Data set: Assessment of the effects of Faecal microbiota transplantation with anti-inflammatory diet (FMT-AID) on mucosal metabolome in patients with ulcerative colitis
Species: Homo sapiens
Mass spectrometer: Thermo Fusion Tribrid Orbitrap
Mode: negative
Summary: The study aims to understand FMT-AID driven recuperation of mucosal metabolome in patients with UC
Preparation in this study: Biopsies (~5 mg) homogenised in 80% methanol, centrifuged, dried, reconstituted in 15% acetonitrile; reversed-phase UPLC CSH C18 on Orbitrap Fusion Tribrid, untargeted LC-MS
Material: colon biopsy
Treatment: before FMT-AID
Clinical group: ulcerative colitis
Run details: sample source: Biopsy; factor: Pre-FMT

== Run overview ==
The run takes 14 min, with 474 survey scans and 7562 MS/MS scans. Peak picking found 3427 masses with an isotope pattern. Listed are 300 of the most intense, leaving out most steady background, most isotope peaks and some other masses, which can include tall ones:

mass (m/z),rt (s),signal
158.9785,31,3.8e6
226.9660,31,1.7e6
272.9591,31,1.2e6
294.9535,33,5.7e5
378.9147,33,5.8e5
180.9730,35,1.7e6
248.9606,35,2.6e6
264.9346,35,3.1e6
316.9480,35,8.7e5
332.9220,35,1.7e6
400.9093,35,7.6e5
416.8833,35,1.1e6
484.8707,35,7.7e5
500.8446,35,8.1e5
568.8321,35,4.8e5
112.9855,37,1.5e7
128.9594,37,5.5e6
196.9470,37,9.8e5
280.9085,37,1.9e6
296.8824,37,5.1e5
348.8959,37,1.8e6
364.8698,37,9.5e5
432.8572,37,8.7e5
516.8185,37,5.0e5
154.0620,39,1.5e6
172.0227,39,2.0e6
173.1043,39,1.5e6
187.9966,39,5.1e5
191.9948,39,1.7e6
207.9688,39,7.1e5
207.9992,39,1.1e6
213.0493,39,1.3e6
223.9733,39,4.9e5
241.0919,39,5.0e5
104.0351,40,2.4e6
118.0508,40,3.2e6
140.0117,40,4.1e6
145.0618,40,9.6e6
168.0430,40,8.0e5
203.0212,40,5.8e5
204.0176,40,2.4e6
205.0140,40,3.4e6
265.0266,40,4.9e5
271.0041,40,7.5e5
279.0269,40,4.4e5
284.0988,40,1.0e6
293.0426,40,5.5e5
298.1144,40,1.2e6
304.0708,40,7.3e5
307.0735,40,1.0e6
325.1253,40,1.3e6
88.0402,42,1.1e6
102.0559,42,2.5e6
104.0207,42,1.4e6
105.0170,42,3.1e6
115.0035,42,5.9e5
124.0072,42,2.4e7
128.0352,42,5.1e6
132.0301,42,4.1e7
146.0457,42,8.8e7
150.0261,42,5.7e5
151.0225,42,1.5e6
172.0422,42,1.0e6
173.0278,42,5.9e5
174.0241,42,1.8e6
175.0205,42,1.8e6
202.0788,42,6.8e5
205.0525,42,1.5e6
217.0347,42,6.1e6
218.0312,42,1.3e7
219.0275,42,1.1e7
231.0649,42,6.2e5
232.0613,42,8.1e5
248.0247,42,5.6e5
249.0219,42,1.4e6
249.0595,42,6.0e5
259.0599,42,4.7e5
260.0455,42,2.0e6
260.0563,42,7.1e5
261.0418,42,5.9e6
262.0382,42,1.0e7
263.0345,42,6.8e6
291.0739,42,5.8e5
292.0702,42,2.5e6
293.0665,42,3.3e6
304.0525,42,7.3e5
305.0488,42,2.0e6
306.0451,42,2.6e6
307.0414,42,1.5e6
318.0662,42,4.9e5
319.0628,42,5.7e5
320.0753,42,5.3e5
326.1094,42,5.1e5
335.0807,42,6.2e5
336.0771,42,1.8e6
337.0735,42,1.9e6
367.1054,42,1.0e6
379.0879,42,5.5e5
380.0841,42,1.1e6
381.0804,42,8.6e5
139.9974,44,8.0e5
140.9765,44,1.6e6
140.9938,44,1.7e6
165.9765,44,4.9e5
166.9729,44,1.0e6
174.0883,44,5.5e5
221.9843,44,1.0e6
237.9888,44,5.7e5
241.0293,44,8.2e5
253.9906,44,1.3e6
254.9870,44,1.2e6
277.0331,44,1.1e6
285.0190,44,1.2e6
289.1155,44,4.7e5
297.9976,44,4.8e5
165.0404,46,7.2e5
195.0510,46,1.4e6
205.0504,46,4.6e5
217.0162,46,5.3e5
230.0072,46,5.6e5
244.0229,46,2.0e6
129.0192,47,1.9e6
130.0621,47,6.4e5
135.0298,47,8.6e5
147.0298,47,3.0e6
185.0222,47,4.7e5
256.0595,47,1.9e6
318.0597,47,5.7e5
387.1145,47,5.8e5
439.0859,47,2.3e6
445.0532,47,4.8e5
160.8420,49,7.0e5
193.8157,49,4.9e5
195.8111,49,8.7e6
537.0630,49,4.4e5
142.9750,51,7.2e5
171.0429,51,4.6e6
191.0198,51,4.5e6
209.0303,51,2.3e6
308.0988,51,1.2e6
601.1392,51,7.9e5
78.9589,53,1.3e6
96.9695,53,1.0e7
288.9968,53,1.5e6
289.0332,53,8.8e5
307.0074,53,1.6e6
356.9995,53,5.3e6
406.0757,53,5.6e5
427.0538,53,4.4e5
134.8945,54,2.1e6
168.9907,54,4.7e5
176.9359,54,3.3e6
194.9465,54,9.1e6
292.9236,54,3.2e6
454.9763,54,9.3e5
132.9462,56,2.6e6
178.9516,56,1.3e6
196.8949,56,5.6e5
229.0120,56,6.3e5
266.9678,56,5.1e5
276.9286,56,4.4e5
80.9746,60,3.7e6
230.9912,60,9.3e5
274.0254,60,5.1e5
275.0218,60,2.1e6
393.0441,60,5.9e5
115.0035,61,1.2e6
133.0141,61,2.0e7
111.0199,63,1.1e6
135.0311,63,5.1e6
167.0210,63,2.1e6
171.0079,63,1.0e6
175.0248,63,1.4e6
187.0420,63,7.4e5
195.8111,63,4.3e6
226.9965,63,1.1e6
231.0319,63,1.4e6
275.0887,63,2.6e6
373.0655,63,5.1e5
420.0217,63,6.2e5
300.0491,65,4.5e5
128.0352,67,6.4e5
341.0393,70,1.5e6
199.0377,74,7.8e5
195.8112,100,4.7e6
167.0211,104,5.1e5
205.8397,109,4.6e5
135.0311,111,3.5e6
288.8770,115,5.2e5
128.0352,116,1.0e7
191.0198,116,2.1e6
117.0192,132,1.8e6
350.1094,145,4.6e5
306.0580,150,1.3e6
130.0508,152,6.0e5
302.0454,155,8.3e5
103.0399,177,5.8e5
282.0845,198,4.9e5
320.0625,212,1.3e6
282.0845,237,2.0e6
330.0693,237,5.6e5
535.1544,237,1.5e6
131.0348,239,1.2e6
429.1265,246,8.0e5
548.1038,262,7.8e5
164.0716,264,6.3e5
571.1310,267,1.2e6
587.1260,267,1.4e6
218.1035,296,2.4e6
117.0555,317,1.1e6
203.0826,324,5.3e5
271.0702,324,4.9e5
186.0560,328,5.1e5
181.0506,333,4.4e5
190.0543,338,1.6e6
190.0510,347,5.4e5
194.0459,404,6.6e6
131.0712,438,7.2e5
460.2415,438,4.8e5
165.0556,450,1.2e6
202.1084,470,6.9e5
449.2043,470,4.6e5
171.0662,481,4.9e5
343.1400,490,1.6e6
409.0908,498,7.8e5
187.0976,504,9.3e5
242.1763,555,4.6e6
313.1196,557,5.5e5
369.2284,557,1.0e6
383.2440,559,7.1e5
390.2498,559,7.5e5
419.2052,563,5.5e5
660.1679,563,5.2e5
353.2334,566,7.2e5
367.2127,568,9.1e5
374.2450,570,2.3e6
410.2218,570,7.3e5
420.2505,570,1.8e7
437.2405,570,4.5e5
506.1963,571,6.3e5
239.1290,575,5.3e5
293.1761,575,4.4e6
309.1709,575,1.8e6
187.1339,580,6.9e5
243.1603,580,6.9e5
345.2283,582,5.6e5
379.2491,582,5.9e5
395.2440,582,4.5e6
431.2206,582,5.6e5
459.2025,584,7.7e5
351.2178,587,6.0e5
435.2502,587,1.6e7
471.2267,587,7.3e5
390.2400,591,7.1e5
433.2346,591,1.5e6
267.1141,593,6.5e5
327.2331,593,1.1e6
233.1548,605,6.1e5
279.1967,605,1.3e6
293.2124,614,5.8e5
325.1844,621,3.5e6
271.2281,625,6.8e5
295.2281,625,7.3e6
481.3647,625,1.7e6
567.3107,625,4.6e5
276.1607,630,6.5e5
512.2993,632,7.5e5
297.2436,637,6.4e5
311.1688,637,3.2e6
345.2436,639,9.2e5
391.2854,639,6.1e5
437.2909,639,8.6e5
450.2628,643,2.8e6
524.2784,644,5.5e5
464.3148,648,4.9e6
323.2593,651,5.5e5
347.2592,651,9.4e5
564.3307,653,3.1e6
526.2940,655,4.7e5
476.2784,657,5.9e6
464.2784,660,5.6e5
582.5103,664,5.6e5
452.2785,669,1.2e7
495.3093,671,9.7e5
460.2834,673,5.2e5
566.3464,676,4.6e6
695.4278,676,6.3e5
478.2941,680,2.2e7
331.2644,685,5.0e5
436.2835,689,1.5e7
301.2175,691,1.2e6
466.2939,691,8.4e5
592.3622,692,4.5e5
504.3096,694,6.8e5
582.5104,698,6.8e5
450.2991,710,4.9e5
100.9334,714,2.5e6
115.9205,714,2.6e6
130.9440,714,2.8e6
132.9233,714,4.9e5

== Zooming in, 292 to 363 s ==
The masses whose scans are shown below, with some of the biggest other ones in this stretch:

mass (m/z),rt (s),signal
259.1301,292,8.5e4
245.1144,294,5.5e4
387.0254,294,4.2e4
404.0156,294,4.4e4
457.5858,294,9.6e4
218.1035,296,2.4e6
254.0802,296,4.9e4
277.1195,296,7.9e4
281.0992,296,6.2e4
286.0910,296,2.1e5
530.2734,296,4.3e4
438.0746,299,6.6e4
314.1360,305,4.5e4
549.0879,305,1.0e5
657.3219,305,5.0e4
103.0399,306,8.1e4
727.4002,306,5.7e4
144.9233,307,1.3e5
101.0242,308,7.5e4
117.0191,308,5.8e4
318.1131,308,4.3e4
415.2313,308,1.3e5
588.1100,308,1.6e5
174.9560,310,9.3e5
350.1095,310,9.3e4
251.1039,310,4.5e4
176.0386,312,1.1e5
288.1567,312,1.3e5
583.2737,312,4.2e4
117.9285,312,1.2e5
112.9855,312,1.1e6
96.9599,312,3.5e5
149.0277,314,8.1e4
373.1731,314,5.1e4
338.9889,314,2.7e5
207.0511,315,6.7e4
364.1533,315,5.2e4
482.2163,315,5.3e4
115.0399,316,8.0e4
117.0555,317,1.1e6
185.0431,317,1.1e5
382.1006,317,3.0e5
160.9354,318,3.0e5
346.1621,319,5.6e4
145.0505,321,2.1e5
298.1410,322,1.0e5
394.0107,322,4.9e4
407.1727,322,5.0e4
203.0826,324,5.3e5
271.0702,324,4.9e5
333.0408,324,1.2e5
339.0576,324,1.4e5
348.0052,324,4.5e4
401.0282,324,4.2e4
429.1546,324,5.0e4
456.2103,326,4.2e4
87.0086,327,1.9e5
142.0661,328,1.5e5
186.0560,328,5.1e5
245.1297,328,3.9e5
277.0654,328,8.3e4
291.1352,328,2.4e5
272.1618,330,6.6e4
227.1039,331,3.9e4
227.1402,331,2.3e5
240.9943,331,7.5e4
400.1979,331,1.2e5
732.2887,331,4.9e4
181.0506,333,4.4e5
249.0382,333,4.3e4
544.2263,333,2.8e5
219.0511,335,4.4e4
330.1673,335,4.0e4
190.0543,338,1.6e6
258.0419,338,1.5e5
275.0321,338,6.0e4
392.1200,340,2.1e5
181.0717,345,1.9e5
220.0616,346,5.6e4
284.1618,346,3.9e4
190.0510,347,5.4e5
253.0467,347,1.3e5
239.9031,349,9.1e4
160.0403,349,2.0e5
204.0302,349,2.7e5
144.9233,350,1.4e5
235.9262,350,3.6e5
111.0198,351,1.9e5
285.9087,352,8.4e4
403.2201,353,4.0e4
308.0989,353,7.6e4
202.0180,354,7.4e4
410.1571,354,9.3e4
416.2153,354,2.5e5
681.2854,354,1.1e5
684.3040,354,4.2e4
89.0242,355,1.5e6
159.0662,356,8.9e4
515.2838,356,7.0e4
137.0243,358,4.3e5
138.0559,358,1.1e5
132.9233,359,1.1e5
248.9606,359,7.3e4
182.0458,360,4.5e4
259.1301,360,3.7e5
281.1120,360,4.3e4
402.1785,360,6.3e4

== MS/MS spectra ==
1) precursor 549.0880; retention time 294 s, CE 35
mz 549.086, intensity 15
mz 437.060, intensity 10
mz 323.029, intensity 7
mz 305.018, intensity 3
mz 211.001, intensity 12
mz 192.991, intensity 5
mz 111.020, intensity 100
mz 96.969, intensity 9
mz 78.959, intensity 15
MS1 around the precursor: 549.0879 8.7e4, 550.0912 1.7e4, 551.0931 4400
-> Peaks explained: 211.001 C5H8O7P-, 111.020 C4H3N2O2-, 78.959 O3P-. [M-H]- of C18H23N4O14P; best candidate, uncertain: Uridylyl-(3',5')-uridine, O=c1ccn(C2OC(COP(=O)(O)OC3C(CO)OC(n4ccc(=O)[nH]c4=O)C3O)C(O)C2O)c(=O)[nH]1. Class: Pyrimidine nucleotides.
Structure candidates for C18H23N4O14P [M-H]-, most likely first: 62% Uridylyl-(3',5')-uridine, O=c1ccn(C2OC(COP(=O)(O)OC3C(CO)OC(n4ccc(=O)[nH]c4=O)C3O)C(O)C2O)c(=O)[nH]1; 12% O=c1ccn(C2OC(COP(=O)(O)OC3C(O)C(CO)OC3n3ccc(=O)[nH]c3=O)C(O)C2O)c(=O)[nH]1; 3% O=c1ccn(C2OC(COP(=O)(O)OCC3OC(n4ccc(=O)[nH]c4=O)C(O)C3O)C(O)C2O)c(=O)[nH]1; 23% something else

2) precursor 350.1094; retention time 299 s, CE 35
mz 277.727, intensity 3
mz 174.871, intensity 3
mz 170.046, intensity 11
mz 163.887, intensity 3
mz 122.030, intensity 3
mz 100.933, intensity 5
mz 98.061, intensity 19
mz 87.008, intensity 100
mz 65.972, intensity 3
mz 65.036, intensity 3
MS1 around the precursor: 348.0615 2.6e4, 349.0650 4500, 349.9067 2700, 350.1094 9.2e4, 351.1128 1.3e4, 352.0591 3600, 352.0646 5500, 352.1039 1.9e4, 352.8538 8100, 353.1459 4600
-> Assigned ions: 170.046 C7H8NO4-, 98.061 C5H8NO-, 87.008 C3H3O3-. C13H20NO10-; most likely C13H21NO10 as [M-H]-. No structure assigned.
Structure candidates for C13H21NO10 [M-H]-, most likely first: 47% N-Acetyl-9-O-acetylneuraminic acid, CC(=O)NC1C(O)CC(O)(C(=O)O)OC1C(O)C(O)COC(C)=O; 10% 7-O-Acetyl-N-acetylneuraminic acid, CC(=O)NC1C(O)CC(O)(C(=O)O)OC1C(OC(C)=O)C(O)CO; 5% CC(=O)NC(C(O)CC(=O)C(=O)O)C(O)C(O)C(O)COC(C)=O; 4% CC(=O)NC1C(O)CC(O)(C(=O)O)OC1C(O)C(CO)OC(C)=O; 3% CC(=O)NC1C(OC(C)=O)CC(O)(C(=O)O)OC1C(O)C(O)CO; 31% something else

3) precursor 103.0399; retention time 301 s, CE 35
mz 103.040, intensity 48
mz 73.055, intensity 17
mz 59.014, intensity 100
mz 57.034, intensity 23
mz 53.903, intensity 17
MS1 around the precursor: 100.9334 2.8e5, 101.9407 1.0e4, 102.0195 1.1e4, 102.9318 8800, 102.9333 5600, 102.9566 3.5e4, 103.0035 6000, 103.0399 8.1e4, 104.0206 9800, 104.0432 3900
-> Fragments: 59.014 C2H3O2-, 57.034 C3H5O-. The ion is C4H7O3-.

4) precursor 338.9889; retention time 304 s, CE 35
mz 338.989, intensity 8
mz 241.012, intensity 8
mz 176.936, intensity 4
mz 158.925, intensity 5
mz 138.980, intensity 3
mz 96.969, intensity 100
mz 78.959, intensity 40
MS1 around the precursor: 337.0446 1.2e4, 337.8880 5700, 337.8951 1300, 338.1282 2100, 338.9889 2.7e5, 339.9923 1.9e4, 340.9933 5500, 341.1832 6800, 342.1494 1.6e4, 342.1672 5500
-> Fragment formulas: 241.012 C6H10O8P-, 96.969 H2O4P-, 78.959 O3P-. C6H13O12P2-; most likely C6H14O12P2 as [M-H]-. No structure assigned. Class: Organooxygen compounds.

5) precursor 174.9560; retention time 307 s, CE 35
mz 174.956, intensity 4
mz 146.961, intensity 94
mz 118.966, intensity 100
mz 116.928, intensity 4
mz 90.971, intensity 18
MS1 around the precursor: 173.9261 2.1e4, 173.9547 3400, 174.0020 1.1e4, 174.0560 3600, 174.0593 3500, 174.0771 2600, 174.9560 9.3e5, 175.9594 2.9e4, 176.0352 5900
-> Probably not a sample metabolite as such: calcium adduct ion, CaC3H3O6-.

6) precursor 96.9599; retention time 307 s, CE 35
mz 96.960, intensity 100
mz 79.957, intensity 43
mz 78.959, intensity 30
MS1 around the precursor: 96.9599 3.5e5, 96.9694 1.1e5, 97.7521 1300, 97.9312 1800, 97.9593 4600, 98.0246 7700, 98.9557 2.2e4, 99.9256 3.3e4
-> Likely inorganic or metal-containing ion. This scan alone may not settle the call.

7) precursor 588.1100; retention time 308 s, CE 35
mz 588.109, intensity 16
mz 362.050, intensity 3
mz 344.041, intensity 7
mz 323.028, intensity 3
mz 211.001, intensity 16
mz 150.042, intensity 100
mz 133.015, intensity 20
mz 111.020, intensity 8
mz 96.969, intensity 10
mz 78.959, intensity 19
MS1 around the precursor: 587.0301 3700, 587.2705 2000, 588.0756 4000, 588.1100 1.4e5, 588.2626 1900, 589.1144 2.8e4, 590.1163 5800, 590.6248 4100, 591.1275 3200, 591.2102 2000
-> C19H23N7O13P-; most likely C19H24N7O13P as [M-H]-. No structure assigned. Class: Purine nucleotides.

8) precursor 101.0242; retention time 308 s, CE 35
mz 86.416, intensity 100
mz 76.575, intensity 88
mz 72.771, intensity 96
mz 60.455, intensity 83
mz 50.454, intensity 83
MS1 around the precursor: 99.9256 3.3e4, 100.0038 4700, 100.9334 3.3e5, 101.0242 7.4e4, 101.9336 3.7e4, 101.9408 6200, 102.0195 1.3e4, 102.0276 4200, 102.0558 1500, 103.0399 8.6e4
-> Ion formula probably C4H5O3-. This scan alone may not settle the call. Some main peaks are unassigned, so the spectrum may be mixed. The spectrum may be mixed.

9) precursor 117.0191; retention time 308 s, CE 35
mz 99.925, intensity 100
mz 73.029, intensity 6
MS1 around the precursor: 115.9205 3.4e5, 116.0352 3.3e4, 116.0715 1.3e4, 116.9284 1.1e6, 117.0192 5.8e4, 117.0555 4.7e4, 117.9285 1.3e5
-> The ion is C4H5O4-. Some main peaks are unassigned, so the spectrum may be mixed. The spectrum may be mixed.

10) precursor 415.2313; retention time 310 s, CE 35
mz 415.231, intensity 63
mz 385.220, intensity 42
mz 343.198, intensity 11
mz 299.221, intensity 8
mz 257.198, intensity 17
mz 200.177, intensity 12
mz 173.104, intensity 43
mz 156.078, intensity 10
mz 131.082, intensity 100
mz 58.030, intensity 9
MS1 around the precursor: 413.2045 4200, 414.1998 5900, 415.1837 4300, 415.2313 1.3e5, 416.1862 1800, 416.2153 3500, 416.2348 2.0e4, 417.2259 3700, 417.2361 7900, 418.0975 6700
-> C17H31N6O6-; most likely C17H32N6O6 as [M-H]-. No structure assigned. Class: Polypeptides.

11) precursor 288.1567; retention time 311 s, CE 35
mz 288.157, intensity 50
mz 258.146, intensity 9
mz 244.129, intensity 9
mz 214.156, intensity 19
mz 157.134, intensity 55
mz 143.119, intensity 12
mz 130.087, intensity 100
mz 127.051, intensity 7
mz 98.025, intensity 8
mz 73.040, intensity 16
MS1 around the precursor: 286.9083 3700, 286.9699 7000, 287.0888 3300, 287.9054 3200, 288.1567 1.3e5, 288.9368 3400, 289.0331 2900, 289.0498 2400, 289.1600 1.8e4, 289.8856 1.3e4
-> Peaks explained: 244.129 C10H18N3O4-, 214.156 C10H20N3O2-, 157.134 C8H17N2O-, 143.119 C7H15N2O-, 130.087 C6H12NO2-, 73.040 C2H5N2O-. C12H22N3O5-; most likely C12H23N3O5 as [M-H]-. No structure assigned.
Structure candidates for C12H23N3O5 [M-H]-, most likely first: 13% Ser-Ala-Ile, CCC(C)C(NC(=O)C(C)NC(=O)C(N)CO)C(=O)O; 10% Ser-Ala-Leu, CC(C)CC(NC(=O)C(C)NC(=O)C(N)CO)C(=O)O; 77% something else

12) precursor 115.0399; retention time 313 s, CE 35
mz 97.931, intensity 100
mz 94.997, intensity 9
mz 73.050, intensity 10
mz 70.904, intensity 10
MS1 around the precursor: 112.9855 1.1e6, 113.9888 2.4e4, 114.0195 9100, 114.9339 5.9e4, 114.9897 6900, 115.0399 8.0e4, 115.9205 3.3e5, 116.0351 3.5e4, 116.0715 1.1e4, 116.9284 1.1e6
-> The ion is C5H7O3-. This scan alone may not settle the call. Some main peaks are unassigned, so the spectrum may be mixed. The spectrum may be mixed.

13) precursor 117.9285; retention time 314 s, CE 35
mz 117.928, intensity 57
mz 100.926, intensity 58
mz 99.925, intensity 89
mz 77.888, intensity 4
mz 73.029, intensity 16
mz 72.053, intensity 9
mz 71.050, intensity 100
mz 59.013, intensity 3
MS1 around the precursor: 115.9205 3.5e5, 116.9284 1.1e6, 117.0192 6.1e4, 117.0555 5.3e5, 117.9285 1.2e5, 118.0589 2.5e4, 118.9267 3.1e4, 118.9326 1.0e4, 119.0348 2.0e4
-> Likely inorganic or metal-containing ion.

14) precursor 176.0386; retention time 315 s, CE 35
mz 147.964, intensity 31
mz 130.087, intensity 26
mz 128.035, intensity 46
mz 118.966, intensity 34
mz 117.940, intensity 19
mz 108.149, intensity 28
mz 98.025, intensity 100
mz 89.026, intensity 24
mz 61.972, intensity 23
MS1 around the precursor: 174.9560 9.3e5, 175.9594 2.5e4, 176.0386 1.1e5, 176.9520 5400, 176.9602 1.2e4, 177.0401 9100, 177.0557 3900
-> Precursor loses CH4S to 128.035. [M-H]- of C6H11NO3S; best candidate, uncertain: N-formyl-l-methionine, CSCCC(NC=O)C(=O)O.

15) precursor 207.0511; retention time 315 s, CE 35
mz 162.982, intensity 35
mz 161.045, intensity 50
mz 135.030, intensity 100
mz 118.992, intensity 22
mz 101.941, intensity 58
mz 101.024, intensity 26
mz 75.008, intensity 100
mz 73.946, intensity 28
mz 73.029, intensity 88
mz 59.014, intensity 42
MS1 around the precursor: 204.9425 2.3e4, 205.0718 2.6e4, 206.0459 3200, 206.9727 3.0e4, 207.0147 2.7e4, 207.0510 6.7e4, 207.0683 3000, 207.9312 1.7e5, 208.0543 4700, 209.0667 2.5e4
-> The ion is C7H11O7-.

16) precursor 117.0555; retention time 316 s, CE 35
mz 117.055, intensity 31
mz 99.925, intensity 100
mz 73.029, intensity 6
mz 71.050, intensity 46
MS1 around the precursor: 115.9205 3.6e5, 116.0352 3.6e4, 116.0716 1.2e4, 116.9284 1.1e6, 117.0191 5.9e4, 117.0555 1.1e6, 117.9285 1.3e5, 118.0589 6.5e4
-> Precursor loses CH2O2 to 71.050. The ion is C5H9O3-. The spectrum may be mixed.

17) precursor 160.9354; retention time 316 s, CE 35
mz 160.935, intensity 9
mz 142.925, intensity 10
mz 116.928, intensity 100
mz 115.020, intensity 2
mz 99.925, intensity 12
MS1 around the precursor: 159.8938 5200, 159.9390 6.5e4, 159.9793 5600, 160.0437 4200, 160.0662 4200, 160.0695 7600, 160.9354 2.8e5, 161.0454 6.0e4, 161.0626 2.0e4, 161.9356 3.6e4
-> Likely inorganic or metal-containing ion.

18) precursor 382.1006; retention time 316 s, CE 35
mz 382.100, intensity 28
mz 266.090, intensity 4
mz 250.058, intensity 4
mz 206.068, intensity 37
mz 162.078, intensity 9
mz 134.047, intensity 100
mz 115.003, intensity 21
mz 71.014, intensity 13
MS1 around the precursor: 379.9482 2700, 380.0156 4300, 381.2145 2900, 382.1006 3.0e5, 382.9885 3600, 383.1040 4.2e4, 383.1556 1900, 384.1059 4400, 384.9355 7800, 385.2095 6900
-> C14H17N5O8, seen as [M-H]-. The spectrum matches S-N6-succinyladenosine, C(C(=O)O)C(Nc1ncnc2c1ncn2C1OC(CO)C(O)C1O)C(=O)O (MSI level 2). No standard was run, so an isomer is possible.

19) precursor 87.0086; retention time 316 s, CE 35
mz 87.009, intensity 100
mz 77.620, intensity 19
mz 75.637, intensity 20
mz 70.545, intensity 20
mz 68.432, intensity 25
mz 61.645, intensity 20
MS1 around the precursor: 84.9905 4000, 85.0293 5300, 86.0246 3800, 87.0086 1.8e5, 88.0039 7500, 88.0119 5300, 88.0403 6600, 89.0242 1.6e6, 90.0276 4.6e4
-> Ion formula probably C3H3O3-. May be an in-source fragment. Some main peaks are unassigned, so the spectrum may be mixed.

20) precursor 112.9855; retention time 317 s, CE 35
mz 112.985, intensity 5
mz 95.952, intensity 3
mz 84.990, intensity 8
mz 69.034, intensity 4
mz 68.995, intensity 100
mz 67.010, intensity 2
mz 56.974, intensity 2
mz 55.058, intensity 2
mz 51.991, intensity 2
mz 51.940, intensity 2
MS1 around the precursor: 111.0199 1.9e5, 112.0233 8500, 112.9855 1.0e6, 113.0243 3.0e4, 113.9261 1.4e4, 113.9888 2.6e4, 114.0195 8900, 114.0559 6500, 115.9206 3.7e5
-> Precursor loses CO2 to 68.995. Likely Trifluoroacetic acid, O=C(O)C(F)(F)F (C2HF3O2, [M-H]-).
Structure candidates for C2HF3O2 [M-H]-, most likely first: 81% Trifluoroacetic acid, O=C(O)C(F)(F)F; 19% something else

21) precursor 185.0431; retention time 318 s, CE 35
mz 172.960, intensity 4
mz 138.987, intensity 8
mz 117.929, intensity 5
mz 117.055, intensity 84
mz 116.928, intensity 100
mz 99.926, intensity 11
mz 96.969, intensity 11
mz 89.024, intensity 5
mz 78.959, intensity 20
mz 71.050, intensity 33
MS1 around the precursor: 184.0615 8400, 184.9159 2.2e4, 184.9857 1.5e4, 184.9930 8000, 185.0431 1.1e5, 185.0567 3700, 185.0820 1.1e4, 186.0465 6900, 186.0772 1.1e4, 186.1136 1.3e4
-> The ion is C6H10NaO5-. This ion alone may not settle the call. Some main peaks are unassigned, so the spectrum may be mixed.

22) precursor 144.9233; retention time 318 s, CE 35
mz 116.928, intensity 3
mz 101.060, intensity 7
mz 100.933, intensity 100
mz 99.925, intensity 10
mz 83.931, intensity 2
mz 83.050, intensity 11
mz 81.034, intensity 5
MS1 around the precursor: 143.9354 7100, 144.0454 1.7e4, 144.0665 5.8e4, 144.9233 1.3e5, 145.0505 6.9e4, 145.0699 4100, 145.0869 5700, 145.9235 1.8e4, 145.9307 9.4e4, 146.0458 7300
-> Likely inorganic or metal-containing ion.

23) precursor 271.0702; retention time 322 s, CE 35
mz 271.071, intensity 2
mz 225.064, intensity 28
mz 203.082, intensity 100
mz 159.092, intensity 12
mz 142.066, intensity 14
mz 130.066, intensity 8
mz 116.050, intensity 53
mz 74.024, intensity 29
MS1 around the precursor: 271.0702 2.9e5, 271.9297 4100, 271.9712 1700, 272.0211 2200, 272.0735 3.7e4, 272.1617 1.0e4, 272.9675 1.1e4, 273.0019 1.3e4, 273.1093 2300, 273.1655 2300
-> The ion is C12H12N2NaO4-. Class: Indoles and derivatives. This ion alone may not settle the call.

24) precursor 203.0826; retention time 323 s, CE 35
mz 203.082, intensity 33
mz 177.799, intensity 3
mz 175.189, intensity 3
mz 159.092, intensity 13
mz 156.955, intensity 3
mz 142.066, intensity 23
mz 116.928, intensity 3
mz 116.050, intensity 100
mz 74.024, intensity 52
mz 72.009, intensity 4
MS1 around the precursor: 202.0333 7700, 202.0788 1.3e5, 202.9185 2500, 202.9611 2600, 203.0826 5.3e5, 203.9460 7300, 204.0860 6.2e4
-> Appears at about the same time as scan 23, which has this ion among its fragments, so it may be a piece broken off in the ion source. Without that clue: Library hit: Tryptophan; C11H12N2O2; [M-H]-; NC(Cc1c[nH]c2ccccc12)C(=O)O.

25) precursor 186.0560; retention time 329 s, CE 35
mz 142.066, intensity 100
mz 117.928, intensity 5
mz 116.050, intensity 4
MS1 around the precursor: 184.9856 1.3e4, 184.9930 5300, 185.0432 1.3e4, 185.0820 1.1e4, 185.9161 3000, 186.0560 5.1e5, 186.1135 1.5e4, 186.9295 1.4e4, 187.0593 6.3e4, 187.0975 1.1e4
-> The ion is C11H8NO2-. Class: Indoles and derivatives.

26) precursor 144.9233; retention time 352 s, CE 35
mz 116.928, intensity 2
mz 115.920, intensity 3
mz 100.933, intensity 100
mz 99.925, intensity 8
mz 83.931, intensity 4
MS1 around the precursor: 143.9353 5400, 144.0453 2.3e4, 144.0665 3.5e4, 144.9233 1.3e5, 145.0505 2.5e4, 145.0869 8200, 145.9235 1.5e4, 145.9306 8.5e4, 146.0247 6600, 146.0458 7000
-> Likely inorganic or metal-containing ion.

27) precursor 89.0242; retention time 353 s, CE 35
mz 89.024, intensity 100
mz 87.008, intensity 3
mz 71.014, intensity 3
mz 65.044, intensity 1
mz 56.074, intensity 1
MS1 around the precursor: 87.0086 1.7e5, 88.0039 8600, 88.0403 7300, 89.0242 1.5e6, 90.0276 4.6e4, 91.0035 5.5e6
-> Precursor loses H2O to 71.014. C3H5O3-; most likely C3H6O3 as [M-H]-. No structure assigned.

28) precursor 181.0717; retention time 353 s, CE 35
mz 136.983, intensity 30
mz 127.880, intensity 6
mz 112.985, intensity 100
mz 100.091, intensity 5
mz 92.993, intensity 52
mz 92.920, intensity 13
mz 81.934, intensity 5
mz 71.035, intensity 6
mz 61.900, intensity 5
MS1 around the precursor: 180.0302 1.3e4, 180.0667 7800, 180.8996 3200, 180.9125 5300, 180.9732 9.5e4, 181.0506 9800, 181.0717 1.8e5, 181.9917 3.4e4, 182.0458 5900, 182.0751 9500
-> Ion formula probably C6H13O6-. Some main peaks are unassigned, so the spectrum may be mixed.

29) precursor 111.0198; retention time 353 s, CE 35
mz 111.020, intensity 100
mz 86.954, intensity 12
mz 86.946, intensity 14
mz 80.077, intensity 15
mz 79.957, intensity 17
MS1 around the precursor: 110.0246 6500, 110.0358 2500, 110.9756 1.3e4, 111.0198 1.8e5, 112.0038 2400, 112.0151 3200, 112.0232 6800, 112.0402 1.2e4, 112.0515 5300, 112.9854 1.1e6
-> Likely inorganic or metal-containing ion.

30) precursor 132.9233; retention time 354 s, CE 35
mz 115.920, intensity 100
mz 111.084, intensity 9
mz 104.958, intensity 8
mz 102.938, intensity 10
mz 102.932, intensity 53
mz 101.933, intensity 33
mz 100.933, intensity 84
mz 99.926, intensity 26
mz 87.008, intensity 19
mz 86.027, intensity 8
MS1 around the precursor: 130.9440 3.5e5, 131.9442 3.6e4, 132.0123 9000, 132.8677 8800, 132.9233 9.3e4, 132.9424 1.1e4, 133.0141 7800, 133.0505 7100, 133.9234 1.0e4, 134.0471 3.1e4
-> Likely inorganic or metal-containing ion.

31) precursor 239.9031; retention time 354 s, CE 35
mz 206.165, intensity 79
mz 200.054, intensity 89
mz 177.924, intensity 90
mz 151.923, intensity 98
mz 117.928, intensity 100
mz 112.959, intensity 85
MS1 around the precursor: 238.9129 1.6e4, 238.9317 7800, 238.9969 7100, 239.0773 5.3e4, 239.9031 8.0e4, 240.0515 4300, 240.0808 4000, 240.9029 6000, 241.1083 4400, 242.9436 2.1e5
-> Likely inorganic or metal-containing ion.

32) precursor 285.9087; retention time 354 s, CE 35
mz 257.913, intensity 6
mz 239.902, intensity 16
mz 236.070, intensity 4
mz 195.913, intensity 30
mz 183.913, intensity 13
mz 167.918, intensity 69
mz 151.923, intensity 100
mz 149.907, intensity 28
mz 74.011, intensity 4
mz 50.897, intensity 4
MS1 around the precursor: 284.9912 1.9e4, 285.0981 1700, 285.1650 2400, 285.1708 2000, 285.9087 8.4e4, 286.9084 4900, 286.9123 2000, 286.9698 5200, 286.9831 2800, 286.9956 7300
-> Likely inorganic or metal-containing ion.

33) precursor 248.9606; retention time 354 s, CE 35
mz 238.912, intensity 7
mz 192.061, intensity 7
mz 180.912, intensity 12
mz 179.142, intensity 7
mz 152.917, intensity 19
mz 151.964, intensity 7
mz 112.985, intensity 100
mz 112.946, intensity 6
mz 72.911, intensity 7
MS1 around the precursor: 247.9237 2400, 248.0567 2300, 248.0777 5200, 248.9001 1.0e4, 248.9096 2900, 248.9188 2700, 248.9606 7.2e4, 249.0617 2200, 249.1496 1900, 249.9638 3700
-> Likely inorganic or metal-containing ion. This scan alone may not settle the call.

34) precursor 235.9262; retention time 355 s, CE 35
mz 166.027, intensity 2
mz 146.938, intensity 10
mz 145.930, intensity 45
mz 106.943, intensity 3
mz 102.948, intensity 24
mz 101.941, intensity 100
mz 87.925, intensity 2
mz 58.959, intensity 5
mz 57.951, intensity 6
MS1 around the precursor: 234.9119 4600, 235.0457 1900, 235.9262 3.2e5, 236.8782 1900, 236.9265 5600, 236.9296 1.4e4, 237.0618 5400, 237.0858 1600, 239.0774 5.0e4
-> Likely inorganic or metal-containing ion.

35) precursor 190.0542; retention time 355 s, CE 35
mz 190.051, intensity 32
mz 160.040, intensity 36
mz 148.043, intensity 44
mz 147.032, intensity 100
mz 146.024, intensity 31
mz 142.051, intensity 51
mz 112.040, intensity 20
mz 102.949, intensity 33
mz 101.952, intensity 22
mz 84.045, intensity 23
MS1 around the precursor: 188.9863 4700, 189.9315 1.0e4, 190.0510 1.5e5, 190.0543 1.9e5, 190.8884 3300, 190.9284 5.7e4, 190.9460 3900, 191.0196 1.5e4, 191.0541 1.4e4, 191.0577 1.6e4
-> Precursor loses C2H2O to 148.043, CH4S to 142.051. Ion formula probably C7H12NO3S-.

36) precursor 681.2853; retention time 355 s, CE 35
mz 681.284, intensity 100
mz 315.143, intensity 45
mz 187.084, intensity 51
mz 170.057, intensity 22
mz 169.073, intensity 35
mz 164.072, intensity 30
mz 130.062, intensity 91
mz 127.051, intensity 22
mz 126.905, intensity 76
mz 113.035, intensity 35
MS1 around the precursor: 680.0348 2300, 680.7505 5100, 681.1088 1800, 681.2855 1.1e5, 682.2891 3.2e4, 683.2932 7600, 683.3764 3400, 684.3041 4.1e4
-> C28H41N8O12-; most likely C28H42N8O12 as [M-H]-. No structure assigned. This scan alone may not settle the call.

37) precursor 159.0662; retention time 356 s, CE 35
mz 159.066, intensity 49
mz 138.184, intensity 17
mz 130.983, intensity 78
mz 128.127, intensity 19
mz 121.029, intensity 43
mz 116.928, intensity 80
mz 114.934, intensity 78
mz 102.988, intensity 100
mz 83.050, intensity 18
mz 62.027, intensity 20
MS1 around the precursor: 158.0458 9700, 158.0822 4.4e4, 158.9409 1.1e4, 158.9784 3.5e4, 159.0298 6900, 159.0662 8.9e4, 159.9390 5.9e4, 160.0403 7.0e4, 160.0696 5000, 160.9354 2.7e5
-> Ion formula probably C7H11O4-. This scan alone may not settle the call. Some main peaks are unassigned, so the spectrum may be mixed.

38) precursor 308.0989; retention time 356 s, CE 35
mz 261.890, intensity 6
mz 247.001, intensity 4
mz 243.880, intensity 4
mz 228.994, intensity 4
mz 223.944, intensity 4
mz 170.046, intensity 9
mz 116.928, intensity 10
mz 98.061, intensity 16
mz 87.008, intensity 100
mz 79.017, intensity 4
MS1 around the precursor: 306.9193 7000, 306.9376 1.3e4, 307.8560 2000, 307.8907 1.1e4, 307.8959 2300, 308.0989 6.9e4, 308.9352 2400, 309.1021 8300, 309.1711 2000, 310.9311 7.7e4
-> [M-H]- of C11H19NO9; best candidate, uncertain: N-acetylneuraminate, CC(=O)NC1C(O)CC(O)(C(=O)O)OC1C(O)C(O)CO.
Structure candidates for C11H19NO9 [M-H]-, most likely first: 51% N-acetylneuraminate, CC(=O)NC1C(O)CC(O)(C(=O)O)OC1C(O)C(O)CO; 8% Aceneuramic acid, CC(=O)NC(C(O)CC(=O)C(=O)O)C(O)C(O)C(O)CO; 41% something else

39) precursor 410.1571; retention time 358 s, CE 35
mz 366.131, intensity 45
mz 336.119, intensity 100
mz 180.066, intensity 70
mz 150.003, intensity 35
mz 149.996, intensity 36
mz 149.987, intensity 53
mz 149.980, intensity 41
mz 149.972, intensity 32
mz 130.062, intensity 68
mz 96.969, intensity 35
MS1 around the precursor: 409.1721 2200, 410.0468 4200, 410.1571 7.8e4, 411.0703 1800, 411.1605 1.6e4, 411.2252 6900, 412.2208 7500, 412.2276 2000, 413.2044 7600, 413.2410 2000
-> Assigned ions: 336.119 C15H18N3O6-, 180.066 C9H10NO3-, 130.062 C4H8N3O2-. Ion formula probably C18H24N3O8-.

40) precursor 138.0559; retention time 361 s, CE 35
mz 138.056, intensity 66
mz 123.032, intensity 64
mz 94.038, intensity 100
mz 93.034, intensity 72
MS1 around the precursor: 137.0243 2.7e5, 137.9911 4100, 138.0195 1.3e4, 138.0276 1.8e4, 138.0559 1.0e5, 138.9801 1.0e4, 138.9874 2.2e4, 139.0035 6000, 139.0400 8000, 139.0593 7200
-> Precursor loses CH3NO to 93.034. C7H8NO2-; most likely C7H9NO2 as [M-H]-. No structure assigned.
Structure candidates for C7H9NO2 [M-H]-, most likely first: 36% deferiprone, Cc1c(O)c(=O)ccn1C; 64% something else

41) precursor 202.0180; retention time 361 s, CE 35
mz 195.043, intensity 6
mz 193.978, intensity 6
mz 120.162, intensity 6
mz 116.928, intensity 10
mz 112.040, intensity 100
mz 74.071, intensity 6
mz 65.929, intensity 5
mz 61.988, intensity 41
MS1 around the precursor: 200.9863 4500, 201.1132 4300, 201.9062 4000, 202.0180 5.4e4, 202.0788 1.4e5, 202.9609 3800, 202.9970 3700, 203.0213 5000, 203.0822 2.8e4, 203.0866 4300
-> The ion is C7H8NO4S-.

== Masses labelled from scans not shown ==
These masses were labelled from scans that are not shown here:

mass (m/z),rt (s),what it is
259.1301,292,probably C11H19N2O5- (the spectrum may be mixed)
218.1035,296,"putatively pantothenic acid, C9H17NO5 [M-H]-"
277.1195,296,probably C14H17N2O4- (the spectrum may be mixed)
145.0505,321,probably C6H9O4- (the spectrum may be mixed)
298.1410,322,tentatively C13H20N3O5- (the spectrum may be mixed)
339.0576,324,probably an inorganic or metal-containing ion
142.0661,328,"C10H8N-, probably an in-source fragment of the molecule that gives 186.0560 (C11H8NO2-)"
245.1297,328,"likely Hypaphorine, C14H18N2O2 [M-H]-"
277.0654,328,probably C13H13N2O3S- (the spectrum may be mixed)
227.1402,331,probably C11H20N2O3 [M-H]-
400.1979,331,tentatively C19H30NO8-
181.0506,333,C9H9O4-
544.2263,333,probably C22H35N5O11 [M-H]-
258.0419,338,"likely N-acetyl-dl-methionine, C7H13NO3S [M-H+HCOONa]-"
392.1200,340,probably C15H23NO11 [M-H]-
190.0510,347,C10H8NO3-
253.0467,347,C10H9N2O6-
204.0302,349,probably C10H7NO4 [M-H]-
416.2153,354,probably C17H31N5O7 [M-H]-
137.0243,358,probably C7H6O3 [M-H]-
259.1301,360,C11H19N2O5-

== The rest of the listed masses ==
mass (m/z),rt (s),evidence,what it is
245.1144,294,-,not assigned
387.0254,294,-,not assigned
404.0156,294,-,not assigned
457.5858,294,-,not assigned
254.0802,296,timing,probably [M+Cl]- of the molecule that gives 218.1035 (putatively pantothenic acid)
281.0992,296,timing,probably [M+NO3]- of the molecule that gives 218.1035 (putatively pantothenic acid)
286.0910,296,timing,probably [M-H+HCOONa]- of the molecule that gives 218.1035 (putatively pantothenic acid)
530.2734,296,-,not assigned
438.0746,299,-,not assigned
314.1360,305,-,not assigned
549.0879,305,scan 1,"tentatively Uridylyl-(3',5')-uridine, C18H23N4O14P [M-H]-"
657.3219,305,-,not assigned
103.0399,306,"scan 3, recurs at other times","C4H7O3- (perhaps background, or a peak's tail)"
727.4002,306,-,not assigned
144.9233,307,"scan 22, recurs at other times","probably an inorganic or metal-containing ion (perhaps background, or a peak's tail)"
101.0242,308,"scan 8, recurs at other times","tentatively C4H5O3- (the spectrum may be mixed) (perhaps background, or a peak's tail)"
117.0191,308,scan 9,probably C4H5O4- (the spectrum may be mixed)
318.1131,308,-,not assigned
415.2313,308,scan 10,probably C17H32N6O6 [M-H]-
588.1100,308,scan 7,probably C19H24N7O13P [M-H]-
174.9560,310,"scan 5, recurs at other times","probably a calcium adduct ion (perhaps background, or a peak's tail)"
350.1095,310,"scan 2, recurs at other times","probably C13H21NO10 [M-H]- (perhaps background, or a peak's tail)"
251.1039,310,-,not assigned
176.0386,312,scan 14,"tentatively N-formyl-l-methionine, C6H11NO3S [M-H]-"
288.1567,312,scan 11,probably C12H23N3O5 [M-H]-
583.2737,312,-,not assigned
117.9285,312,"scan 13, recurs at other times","probably an inorganic or metal-containing ion (perhaps background, or a peak's tail)"
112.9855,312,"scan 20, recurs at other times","likely Trifluoroacetic acid, C2HF3O2 [M-H]-, usually a lab contaminant (perhaps background, or a peak's tail)"
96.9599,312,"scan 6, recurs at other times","probably an inorganic or metal-containing ion (perhaps background, or a peak's tail)"
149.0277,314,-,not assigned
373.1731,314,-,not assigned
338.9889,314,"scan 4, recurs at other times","probably C6H14O12P2 [M-H]- (perhaps background, or a peak's tail)"
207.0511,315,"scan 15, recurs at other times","C7H11O7- (perhaps background, or a peak's tail)"
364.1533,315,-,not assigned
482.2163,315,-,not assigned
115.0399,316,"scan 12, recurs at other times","probably C5H7O3- (the spectrum may be mixed) (perhaps background, or a peak's tail)"
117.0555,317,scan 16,probably C5H9O3- (the spectrum may be mixed)
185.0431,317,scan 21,probably C6H10NaO5- (the spectrum may be mixed)
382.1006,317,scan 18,"putatively S-N6-succinyladenosine, C14H17N5O8 [M-H]-"
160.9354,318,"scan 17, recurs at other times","probably an inorganic or metal-containing ion (perhaps background, or a peak's tail)"
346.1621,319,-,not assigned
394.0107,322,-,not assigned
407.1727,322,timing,probably [2M-H]- of the molecule that gives 203.0826 (putatively Tryptophan)
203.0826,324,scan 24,"putatively Tryptophan, C11H12N2O2 [M-H]-"
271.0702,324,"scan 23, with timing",probably [M-H+HCOONa]- of the molecule that gives 203.0826 (putatively Tryptophan)
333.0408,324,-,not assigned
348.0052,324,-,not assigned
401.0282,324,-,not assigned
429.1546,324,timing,probably [2M+Na-2H]- of the molecule that gives 203.0826 (putatively Tryptophan)
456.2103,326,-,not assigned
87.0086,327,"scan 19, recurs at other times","tentatively C3H3O3- (the spectrum may be mixed) (perhaps background, or a peak's tail)"
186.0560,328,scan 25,C11H8NO2-
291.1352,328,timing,probably [M+HCOO]- of the molecule that gives 245.1297 (likely Hypaphorine)
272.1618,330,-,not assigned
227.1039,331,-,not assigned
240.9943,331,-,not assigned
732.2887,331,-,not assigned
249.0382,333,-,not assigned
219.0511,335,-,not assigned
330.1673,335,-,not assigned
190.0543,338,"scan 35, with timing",probably [M-H]- of the molecule that gives 258.0419 (likely N-acetyl-dl-methionine)
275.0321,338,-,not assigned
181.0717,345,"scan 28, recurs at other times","tentatively C6H13O6- (the spectrum may be mixed) (perhaps background, or a peak's tail)"
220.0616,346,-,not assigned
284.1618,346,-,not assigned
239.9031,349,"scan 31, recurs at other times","probably an inorganic or metal-containing ion (perhaps background, or a peak's tail)"
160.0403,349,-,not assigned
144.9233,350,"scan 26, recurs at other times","probably an inorganic or metal-containing ion (perhaps background, or a peak's tail)"
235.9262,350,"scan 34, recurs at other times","probably an inorganic or metal-containing ion (perhaps background, or a peak's tail)"
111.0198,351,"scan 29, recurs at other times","probably an inorganic or metal-containing ion (perhaps background, or a peak's tail)"
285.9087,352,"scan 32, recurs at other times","probably an inorganic or metal-containing ion (perhaps background, or a peak's tail)"
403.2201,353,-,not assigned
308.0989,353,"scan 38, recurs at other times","tentatively N-acetylneuraminate, C11H19NO9 [M-H]- (perhaps background, or a peak's tail)"
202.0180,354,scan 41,C7H8NO4S-
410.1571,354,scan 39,tentatively C18H24N3O8-
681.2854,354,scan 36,probably C28H42N8O12 [M-H]-
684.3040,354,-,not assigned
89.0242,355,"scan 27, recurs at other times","probably C3H6O3 [M-H]- (perhaps background, or a peak's tail)"
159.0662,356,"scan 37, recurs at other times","tentatively C7H11O4- (the spectrum may be mixed) (perhaps background, or a peak's tail)"
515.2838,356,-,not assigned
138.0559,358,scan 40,probably C7H9NO2 [M-H]-
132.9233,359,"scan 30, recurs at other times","probably an inorganic or metal-containing ion (perhaps background, or a peak's tail)"
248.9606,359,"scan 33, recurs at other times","probably an inorganic or metal-containing ion (perhaps background, or a peak's tail)"
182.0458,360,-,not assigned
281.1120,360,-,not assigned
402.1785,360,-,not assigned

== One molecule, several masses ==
- At 296 s, 4 masses probably come from one molecule, putatively pantothenic acid (C9H17NO5): 218.1035 [M-H]-, 254.0802 [M+Cl]-, 281.0992 [M+NO3]- and 286.0910 [M-H+HCOONa]-.
- At 324 s, 4 masses probably come from one molecule, putatively Tryptophan (C11H12N2O2): 203.0826 [M-H]-, 271.0702 [M-H+HCOONa]-, 407.1727 [2M-H]- and 429.1546 [2M+Na-2H]-.
- At 328 s, 2 masses probably come from one molecule, likely Hypaphorine (C14H18N2O2): 245.1297 [M-H]- and 291.1352 [M+HCOO]-.
- At 338 s, 2 masses probably come from one molecule, likely N-acetyl-dl-methionine (C7H13NO3S): 258.0419 [M-H+HCOONa]- and 190.0543 [M-H]-.